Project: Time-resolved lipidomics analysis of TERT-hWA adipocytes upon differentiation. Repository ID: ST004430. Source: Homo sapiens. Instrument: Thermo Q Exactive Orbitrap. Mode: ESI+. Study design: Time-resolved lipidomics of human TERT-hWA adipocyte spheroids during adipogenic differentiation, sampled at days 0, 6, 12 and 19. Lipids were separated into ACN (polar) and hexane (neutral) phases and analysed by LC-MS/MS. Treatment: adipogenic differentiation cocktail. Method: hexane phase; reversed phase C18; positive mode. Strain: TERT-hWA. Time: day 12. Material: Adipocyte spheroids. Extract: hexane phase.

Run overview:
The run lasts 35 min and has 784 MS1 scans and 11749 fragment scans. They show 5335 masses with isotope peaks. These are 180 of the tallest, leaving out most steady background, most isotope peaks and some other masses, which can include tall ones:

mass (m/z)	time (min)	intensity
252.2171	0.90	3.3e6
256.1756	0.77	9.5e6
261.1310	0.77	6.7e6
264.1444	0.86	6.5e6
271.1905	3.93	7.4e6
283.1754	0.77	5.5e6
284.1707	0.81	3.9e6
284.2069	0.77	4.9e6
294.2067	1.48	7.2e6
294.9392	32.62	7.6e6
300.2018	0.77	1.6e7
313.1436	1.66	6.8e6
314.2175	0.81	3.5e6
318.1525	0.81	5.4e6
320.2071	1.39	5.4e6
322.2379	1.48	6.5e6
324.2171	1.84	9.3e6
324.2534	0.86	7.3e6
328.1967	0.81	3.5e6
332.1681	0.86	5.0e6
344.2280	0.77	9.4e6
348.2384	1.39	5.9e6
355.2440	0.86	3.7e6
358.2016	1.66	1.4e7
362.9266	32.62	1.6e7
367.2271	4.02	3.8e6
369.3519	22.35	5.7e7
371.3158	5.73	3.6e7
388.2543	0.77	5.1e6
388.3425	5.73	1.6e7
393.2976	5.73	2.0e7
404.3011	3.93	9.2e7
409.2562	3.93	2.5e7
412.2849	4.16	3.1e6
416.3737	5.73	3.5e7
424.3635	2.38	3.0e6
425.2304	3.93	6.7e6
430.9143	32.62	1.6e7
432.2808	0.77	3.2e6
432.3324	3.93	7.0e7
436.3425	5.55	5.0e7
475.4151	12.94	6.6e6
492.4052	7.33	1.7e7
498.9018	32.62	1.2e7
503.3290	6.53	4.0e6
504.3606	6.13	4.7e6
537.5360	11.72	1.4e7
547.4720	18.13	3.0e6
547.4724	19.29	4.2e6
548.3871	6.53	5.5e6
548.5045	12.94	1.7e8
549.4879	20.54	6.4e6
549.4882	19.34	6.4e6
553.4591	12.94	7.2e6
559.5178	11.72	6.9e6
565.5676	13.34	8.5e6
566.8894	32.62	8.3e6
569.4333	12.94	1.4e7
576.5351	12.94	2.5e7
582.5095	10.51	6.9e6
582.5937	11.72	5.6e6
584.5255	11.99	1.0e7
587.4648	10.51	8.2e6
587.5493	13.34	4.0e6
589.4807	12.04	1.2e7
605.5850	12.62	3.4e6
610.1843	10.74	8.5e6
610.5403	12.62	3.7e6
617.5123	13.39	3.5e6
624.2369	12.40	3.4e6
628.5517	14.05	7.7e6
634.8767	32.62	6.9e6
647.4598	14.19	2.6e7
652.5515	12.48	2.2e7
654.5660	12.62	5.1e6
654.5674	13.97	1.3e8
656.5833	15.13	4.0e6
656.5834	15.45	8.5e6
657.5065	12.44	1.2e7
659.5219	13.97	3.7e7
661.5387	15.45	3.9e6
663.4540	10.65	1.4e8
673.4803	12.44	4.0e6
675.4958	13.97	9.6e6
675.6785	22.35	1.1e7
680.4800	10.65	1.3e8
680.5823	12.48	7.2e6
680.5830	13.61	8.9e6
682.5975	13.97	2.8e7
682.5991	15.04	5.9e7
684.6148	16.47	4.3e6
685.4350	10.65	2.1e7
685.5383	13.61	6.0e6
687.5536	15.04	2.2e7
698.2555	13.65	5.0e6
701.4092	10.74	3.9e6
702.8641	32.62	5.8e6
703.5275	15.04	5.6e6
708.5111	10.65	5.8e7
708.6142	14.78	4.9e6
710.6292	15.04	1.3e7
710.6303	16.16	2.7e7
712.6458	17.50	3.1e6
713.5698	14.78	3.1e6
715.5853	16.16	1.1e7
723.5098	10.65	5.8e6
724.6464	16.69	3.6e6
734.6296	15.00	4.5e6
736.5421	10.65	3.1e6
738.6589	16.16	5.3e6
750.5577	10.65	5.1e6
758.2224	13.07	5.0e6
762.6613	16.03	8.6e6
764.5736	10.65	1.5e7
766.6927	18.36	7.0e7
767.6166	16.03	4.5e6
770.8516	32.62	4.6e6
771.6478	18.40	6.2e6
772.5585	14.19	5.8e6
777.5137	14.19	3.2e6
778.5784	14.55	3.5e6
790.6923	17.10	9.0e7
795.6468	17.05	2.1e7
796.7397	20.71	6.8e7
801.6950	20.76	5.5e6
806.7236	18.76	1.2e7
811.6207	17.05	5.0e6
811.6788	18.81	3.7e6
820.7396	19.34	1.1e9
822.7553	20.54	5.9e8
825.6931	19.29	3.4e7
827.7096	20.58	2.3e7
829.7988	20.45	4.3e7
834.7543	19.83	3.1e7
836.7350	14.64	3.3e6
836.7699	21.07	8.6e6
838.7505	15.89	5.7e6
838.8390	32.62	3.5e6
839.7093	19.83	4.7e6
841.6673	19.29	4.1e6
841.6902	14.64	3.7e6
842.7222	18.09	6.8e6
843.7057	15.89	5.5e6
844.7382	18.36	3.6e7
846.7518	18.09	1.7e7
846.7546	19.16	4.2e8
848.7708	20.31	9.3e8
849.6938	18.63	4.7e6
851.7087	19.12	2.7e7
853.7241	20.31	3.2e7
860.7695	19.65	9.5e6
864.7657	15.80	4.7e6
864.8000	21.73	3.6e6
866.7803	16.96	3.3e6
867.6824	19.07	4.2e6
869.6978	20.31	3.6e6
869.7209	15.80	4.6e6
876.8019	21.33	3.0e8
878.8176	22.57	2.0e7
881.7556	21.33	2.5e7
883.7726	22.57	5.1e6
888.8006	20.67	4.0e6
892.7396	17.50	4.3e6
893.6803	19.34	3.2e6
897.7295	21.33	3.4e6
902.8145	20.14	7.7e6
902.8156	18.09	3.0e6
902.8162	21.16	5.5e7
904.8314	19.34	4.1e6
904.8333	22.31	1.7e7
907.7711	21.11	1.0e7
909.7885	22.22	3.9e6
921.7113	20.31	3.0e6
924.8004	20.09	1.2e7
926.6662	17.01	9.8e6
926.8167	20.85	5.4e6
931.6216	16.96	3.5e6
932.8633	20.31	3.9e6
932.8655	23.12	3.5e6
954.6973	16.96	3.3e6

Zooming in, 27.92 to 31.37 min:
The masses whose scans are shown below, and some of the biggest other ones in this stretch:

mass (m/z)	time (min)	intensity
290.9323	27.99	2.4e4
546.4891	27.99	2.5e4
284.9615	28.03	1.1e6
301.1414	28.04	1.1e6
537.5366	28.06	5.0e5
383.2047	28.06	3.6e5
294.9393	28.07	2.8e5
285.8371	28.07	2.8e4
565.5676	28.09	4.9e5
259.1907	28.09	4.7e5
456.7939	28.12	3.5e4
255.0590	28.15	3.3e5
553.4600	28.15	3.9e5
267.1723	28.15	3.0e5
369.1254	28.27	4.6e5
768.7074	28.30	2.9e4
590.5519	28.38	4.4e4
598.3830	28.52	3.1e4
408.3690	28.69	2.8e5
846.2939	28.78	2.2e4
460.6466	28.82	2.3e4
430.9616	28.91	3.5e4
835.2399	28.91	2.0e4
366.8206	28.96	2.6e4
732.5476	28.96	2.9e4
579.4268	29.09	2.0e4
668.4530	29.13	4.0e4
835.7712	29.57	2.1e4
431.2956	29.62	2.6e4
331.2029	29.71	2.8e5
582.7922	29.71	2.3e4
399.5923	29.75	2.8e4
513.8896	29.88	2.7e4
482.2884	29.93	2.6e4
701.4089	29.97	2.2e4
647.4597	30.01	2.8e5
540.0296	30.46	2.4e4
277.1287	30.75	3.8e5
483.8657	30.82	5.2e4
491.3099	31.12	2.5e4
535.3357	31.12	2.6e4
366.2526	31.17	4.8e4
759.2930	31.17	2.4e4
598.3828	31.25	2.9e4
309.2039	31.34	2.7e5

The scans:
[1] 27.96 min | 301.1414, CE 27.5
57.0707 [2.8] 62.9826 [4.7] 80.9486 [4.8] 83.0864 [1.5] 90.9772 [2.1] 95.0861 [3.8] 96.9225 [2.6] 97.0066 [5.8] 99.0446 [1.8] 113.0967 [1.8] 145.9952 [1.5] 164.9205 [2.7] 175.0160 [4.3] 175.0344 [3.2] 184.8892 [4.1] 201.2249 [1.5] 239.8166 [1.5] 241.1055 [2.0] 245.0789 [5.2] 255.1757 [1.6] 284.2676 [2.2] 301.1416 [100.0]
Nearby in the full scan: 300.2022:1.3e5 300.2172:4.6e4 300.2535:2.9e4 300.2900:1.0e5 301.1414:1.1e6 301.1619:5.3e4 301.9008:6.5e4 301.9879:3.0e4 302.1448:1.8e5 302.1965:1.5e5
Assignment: Ion formula probably C16H22NaO4+.

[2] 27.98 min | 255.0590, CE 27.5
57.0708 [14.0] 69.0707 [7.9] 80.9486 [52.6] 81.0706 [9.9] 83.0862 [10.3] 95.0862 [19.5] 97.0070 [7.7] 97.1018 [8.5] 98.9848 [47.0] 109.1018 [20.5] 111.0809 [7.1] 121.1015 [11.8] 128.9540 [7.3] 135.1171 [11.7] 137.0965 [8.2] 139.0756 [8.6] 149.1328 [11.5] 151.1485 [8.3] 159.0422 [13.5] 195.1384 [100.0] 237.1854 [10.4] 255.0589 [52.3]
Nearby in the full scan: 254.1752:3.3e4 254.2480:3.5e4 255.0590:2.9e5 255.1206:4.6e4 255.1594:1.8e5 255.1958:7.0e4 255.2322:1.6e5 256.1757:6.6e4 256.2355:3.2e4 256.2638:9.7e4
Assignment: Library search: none. Formula: undetermined. The spectrum may be mixed.

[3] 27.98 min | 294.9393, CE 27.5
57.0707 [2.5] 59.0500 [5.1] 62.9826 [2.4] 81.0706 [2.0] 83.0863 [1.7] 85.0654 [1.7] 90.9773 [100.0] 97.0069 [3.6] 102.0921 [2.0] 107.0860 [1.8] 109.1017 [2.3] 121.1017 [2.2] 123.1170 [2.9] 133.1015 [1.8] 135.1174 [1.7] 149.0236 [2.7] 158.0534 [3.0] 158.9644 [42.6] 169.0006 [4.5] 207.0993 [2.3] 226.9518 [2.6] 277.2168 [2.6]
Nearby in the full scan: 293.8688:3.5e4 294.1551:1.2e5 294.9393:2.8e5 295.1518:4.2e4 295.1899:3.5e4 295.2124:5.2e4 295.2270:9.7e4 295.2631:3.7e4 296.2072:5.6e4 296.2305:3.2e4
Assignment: Reads as salt cluster ion. The spectrum may be mixed.

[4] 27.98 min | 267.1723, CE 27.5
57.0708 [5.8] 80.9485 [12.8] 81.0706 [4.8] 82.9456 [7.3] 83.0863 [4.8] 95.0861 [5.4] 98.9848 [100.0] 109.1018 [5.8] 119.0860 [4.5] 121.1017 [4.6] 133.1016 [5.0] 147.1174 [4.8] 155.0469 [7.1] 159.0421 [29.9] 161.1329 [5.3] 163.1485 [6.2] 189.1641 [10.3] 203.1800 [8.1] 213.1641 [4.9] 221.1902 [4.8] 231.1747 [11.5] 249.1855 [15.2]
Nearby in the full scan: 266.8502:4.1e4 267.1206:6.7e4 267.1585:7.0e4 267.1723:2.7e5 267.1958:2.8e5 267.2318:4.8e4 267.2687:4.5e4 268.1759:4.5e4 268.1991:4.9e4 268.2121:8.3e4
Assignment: Ion formula probably C12H28O4P+. This scan alone may not settle the call. The spectrum may be mixed.
Chance of each structure for C12H27O4P [M+H]+: Tributyl phosphate, CCCCOP(=O)(OCCCC)OCCCC (19%); Triisobutyl phosphate, CC(C)COP(=O)(OCC(C)C)OCC(C)C (5%); something else (76%)
Peak assignments: 163.1485 C12H19+; 161.1329 C12H17+; 155.0469 C4H12O4P+; 147.1174 C11H15+; 133.1016 C10H13+; 121.1017 C9H13+; 119.0860 C9H11+; 109.1018 C8H13+; 98.9848 H4O4P+; 95.0861 C7H11+; 83.0863 C6H11+; 81.0706 C6H9+; 57.0708 C4H9+

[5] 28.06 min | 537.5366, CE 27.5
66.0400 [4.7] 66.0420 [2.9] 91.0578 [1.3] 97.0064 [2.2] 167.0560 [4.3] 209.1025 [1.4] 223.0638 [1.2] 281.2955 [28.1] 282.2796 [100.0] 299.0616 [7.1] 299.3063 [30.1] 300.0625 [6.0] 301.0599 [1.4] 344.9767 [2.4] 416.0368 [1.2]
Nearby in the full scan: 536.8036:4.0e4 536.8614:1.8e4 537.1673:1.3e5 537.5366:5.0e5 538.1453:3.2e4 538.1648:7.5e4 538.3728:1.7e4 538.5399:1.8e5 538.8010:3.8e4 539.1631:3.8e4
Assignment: Likely N-[2-(hexadecanoylamino)ethyl]hexadecanamide, CCCCCCCCCCCCCCCC(=O)NCCNC(=O)CCCCCCCCCCCCCCC or a close isomer (C34H68N2O2, [M+H]+). Class: Fatty Acyls.
Peak assignments: 299.3063 C18H39N2O+; 282.2796 C18H36NO+; 281.2955 C18H37N2+

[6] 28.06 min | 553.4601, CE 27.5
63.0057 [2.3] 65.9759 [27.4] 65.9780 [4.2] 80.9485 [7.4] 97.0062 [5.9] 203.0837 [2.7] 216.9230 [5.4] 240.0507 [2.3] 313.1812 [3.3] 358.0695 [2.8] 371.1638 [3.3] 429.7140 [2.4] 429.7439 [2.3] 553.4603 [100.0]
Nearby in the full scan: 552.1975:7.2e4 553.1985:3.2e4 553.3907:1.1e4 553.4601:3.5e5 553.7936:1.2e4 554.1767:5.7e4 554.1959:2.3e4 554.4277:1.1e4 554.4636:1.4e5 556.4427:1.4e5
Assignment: Composition C35H62NaO3+; not identified further. Another ion of the same compound would help confirm this.

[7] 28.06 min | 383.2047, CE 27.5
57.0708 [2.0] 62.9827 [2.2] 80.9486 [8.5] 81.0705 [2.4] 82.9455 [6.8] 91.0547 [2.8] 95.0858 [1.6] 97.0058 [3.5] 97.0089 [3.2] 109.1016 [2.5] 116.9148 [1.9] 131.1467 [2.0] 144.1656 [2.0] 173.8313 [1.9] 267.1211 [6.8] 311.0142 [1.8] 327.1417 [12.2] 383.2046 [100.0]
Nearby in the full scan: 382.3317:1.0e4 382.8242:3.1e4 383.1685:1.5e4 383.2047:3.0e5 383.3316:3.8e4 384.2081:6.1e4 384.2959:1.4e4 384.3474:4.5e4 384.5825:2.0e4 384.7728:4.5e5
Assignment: [M+Na]+ of C18H32O7, probably Tributyl citrate, CCCCOC(=O)CC(O)(CC(=O)OCCCC)C(=O)OCCCC. Class: Carboxylic acids and derivatives.
Chance of each structure for C18H32O7 [M+Na]+: Tributyl citrate, CCCCOC(=O)CC(O)(CC(=O)OCCCC)C(=O)OCCCC (84%); tris(2-methylpropyl) 2-hydroxypropane-1,2,3-tricarboxylate, CC(C)COC(=O)CC(O)(CC(=O)OCC(C)C)C(=O)OCC(C)C (5%); something else (11%)
Peak assignments: 383.2046 C18H32NaO7+ precursor; 327.1417 C14H24NaO7+ loss of C4H8; 267.1211 C12H20NaO5+; 109.1016 C8H13+; 95.0858 C7H11+; 91.0547 C7H7+; 81.0705 C6H9+; 57.0708 C4H9+ (*CCCC)

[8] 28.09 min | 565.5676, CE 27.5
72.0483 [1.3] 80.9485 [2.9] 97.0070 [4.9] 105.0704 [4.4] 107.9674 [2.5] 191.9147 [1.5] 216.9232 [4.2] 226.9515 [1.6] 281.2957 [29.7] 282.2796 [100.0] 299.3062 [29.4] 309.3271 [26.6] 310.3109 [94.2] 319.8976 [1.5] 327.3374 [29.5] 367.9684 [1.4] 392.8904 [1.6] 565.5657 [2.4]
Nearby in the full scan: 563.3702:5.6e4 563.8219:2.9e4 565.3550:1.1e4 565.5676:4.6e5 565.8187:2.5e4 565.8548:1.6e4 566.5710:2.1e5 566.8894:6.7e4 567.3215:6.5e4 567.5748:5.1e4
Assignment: Likely N-[2-(hexadecanoylamino)ethyl]octadecanamide, CCCCCCCCCCCCCCCCCC(=O)NCCNC(=O)CCCCCCCCCCCCCCC or a close isomer (C36H72N2O2, [M+H]+). Class: Fatty Acyls.
Peak assignments: 565.5657 C36H73N2O2+ precursor; 327.3374 C20H43N2O+; 310.3109 C20H40NO+; 309.3271 C20H41N2+; 299.3062 C18H39N2O+; 282.2796 C18H36NO+; 281.2957 C18H37N2+; 105.0704 C8H9+

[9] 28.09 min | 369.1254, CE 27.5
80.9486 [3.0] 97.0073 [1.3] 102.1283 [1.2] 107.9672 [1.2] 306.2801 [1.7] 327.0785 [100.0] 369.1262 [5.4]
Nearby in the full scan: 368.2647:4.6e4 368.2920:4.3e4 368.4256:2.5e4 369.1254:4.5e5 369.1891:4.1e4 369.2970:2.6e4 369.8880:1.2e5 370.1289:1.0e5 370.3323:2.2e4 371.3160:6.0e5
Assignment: Tentatively 2-Isopropylphenyl diphenyl phosphate, CC(C)c1ccccc1OP(=O)(Oc1ccccc1)Oc1ccccc1 (C21H21O4P, [M+H]+). Class: Organic phosphoric acids and derivatives.
Chance of each structure for C21H21O4P [M+H]+: 2-Isopropylphenyl diphenyl phosphate, CC(C)c1ccccc1OP(=O)(Oc1ccccc1)Oc1ccccc1 (57%); diphenyl (4-propan-2-ylphenyl) phosphate, CC(C)c1ccc(OP(=O)(Oc2ccccc2)Oc2ccccc2)cc1 (16%); something else (27%)
Peak assignments: 369.1262 C21H22O4P+ precursor; 327.0785 C18H16O4P+ loss of C3H6

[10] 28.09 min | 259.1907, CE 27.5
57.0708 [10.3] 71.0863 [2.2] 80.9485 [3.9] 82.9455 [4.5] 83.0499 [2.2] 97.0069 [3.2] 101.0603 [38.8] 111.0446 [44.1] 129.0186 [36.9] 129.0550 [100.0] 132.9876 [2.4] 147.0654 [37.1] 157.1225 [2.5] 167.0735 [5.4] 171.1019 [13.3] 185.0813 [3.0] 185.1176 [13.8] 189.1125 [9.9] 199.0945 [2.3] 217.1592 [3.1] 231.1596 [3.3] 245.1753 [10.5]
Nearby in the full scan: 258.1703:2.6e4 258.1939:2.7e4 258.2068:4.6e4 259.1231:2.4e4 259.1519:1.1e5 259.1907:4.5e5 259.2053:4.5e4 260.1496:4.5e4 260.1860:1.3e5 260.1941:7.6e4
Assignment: C14H27O4+; most likely C14H26O4 as [M+H]+. No structure assigned. Class: Fatty Acyls.
Peak assignments: 245.1753 C13H25O4+ loss of CH2; 189.1125 C9H17O4+ loss of C5H10; 185.1176 C10H17O3+ loss of C4H10O; 171.1019 C9H15O3+ loss of C5H12O; 147.0654 C6H11O4+; 129.0550 C6H9O3+; 111.0446 C6H7O2+; 101.0603 C5H9O2+; 57.0708 C4H9+

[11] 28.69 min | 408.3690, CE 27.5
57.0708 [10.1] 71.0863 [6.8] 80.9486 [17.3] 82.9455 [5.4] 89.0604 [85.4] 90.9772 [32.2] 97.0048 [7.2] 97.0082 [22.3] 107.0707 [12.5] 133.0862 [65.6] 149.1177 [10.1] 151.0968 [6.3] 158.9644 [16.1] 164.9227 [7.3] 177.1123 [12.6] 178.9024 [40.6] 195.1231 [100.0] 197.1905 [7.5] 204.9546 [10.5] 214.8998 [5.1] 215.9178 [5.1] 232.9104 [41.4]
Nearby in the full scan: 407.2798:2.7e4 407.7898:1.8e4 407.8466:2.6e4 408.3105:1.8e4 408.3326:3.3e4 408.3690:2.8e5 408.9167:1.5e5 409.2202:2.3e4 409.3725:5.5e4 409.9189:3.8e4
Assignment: Ion formula probably C22H50NO5+.
Chance of each structure for C22H46O5 [M+NH4]+: 2-[2-[2-(2-tetradecoxyethoxy)ethoxy]ethoxy]ethanol, CCCCCCCCCCCCCCOCCOCCOCCOCCO (43%); something else (57%)
Peak assignments: 197.1905 C13H25O+; 195.1231 C8H19O5+; 151.0968 C6H15O4+; 149.1177 C7H17O3+; 107.0707 C4H11O3+; 71.0863 C5H11+; 57.0708 C4H9+

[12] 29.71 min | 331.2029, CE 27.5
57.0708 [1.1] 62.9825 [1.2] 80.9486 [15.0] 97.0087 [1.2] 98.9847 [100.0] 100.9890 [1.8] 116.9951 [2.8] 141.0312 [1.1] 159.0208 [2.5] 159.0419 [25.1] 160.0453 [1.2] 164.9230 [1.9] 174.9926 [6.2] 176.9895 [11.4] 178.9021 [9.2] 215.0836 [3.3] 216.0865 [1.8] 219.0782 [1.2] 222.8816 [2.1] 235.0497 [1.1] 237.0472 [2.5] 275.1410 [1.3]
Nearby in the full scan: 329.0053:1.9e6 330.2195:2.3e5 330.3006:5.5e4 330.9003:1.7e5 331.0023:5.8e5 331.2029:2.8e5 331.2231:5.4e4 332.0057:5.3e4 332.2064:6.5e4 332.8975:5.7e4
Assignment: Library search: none. Tentative formulas, best first: C17H32O4P+, score 0.11. The spectrum may be mixed.

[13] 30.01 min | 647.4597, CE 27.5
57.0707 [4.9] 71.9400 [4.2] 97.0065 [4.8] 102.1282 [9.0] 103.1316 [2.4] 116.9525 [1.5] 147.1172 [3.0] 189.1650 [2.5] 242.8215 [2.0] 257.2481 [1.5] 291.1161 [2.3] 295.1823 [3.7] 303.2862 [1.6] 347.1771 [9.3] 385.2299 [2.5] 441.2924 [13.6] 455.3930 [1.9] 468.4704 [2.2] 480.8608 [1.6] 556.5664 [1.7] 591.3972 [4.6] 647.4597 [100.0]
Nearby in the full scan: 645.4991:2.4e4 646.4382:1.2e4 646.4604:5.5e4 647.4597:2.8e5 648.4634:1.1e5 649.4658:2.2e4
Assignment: Tentatively Irgafos 168, CC(C)(C)c1ccc(OP(Oc2ccc(C(C)(C)C)cc2C(C)(C)C)Oc2ccc(C(C)(C)C)cc2C(C)(C)C)c(C(C)(C)C)c1 or a related isomer (C42H63O3P, [M+H]+).

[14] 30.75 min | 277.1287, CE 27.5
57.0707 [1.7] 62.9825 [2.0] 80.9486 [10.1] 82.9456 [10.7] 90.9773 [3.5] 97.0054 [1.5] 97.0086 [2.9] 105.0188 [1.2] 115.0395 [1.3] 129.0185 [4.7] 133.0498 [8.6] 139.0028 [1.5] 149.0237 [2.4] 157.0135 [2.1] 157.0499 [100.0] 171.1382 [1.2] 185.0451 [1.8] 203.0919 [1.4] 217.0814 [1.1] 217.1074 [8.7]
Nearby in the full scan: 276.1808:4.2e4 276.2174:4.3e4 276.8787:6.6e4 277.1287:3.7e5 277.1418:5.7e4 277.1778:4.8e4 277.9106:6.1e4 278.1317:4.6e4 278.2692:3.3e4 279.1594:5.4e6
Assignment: [M+H]+ of C12H20O7, probably Triethyl citrate, CCOC(=O)CC(O)(CC(=O)OCC)C(=O)OCC. Class: Carboxylic acids and derivatives.
Chance of each structure for C12H20O7 [M+H]+: Triethyl citrate, CCOC(=O)CC(O)(CC(=O)OCC)C(=O)OCC (88%); something else (12%)
Peak assignments: 217.1074 C10H17O5+ loss of C2H4O2; 157.0499 C7H9O4+; 133.0498 C5H9O4+; 129.0185 C5H5O4+

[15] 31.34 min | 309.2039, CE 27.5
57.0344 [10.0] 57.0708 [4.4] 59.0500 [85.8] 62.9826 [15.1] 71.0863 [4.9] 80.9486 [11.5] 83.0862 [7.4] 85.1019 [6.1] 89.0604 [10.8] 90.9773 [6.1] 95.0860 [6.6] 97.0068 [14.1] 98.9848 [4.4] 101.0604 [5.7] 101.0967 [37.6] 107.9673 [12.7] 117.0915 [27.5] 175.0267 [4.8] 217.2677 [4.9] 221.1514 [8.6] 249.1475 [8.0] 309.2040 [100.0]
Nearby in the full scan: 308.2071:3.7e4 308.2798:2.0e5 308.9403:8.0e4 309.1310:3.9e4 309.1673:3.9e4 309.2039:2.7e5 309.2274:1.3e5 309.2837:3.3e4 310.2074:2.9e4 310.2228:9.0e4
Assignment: [M+Na]+ of C16H30O4, probably 2,2,4-Trimethyl-1,3-pentadienol diisobutyrate, CC(C)C(=O)OCC(C)(C)C(OC(=O)C(C)C)C(C)C. Class: Carboxylic acids and derivatives. Another ion of the same compound would help confirm this. The spectrum may be mixed.
Peak assignments: 309.2040 C16H30NaO4+ precursor; 249.1475 C13H22NaO3+ loss of C3H8O; 221.1514 C12H22NaO2+ loss of C4H8O2; 117.0915 C6H13O2+; 101.0967 C6H13O+; 101.0604 C5H9O2+ (*COC(=O)C(C)C); 95.0860 C7H11+; 85.1019 C6H13+; 83.0862 C6H11+; 71.0863 C5H11+; 59.0500 C3H7O+; 57.0708 C4H9+; 57.0344 C3H5O+

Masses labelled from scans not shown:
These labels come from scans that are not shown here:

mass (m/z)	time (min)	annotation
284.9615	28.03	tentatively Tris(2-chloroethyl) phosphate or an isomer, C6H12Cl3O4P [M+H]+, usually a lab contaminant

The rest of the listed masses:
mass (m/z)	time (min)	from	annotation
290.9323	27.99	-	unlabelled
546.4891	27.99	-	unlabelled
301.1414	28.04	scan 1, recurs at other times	tentatively C16H22NaO4+ (perhaps background, or a peak's tail)
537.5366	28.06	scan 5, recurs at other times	likely N-[2-(hexadecanoylamino)ethyl]hexadecanamide or an isomer, C34H68N2O2 [M+H]+, usually a lab contaminant (perhaps background, or a peak's tail)
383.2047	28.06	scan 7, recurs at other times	likely Tributyl citrate, C18H32O7 [M+Na]+, usually a lab contaminant (perhaps background, or a peak's tail)
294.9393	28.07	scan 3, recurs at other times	probably a salt cluster ion (perhaps background, or a peak's tail)
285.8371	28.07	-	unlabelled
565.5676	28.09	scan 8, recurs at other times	likely N-[2-(hexadecanoylamino)ethyl]octadecanamide or an isomer, C36H72N2O2 [M+H]+, usually a lab contaminant (perhaps background, or a peak's tail)
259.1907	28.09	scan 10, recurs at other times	probably C14H26O4 [M+H]+ (perhaps background, or a peak's tail)
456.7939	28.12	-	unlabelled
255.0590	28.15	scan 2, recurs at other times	unlabelled (perhaps background, or a peak's tail)
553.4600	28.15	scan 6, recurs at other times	probably C35H62NaO3+ (perhaps background, or a peak's tail)
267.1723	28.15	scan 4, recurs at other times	tentatively C12H28O4P+ (the spectrum may be mixed) (perhaps background, or a peak's tail)
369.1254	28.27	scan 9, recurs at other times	tentatively 2-Isopropylphenyl diphenyl phosphate, C21H21O4P [M+H]+, usually a lab contaminant (perhaps background, or a peak's tail)
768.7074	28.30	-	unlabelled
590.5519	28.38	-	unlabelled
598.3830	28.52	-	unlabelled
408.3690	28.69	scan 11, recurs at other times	tentatively C22H50NO5+ (perhaps background, or a peak's tail)
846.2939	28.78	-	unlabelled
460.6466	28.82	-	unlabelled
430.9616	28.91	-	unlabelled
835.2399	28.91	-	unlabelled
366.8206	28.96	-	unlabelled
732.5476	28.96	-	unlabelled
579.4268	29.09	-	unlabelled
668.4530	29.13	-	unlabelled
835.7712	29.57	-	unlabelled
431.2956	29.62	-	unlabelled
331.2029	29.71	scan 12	unlabelled
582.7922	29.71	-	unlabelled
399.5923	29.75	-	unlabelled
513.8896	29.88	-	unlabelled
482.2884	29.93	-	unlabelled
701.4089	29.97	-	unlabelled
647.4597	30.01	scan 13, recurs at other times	tentatively Irgafos 168 or an isomer, C42H63O3P [M+H]+, usually a lab contaminant (perhaps background, or a peak's tail)
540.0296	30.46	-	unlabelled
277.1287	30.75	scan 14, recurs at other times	likely Triethyl citrate, C12H20O7 [M+H]+, usually a lab contaminant (perhaps background, or a peak's tail)
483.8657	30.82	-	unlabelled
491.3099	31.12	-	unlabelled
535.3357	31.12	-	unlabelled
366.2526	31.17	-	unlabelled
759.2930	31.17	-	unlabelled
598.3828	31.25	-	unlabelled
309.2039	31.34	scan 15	likely 2,2,4-Trimethyl-1,3-pentadienol diisobutyrate, C16H30O4 [M+Na]+ (the spectrum may be mixed), usually a lab contaminant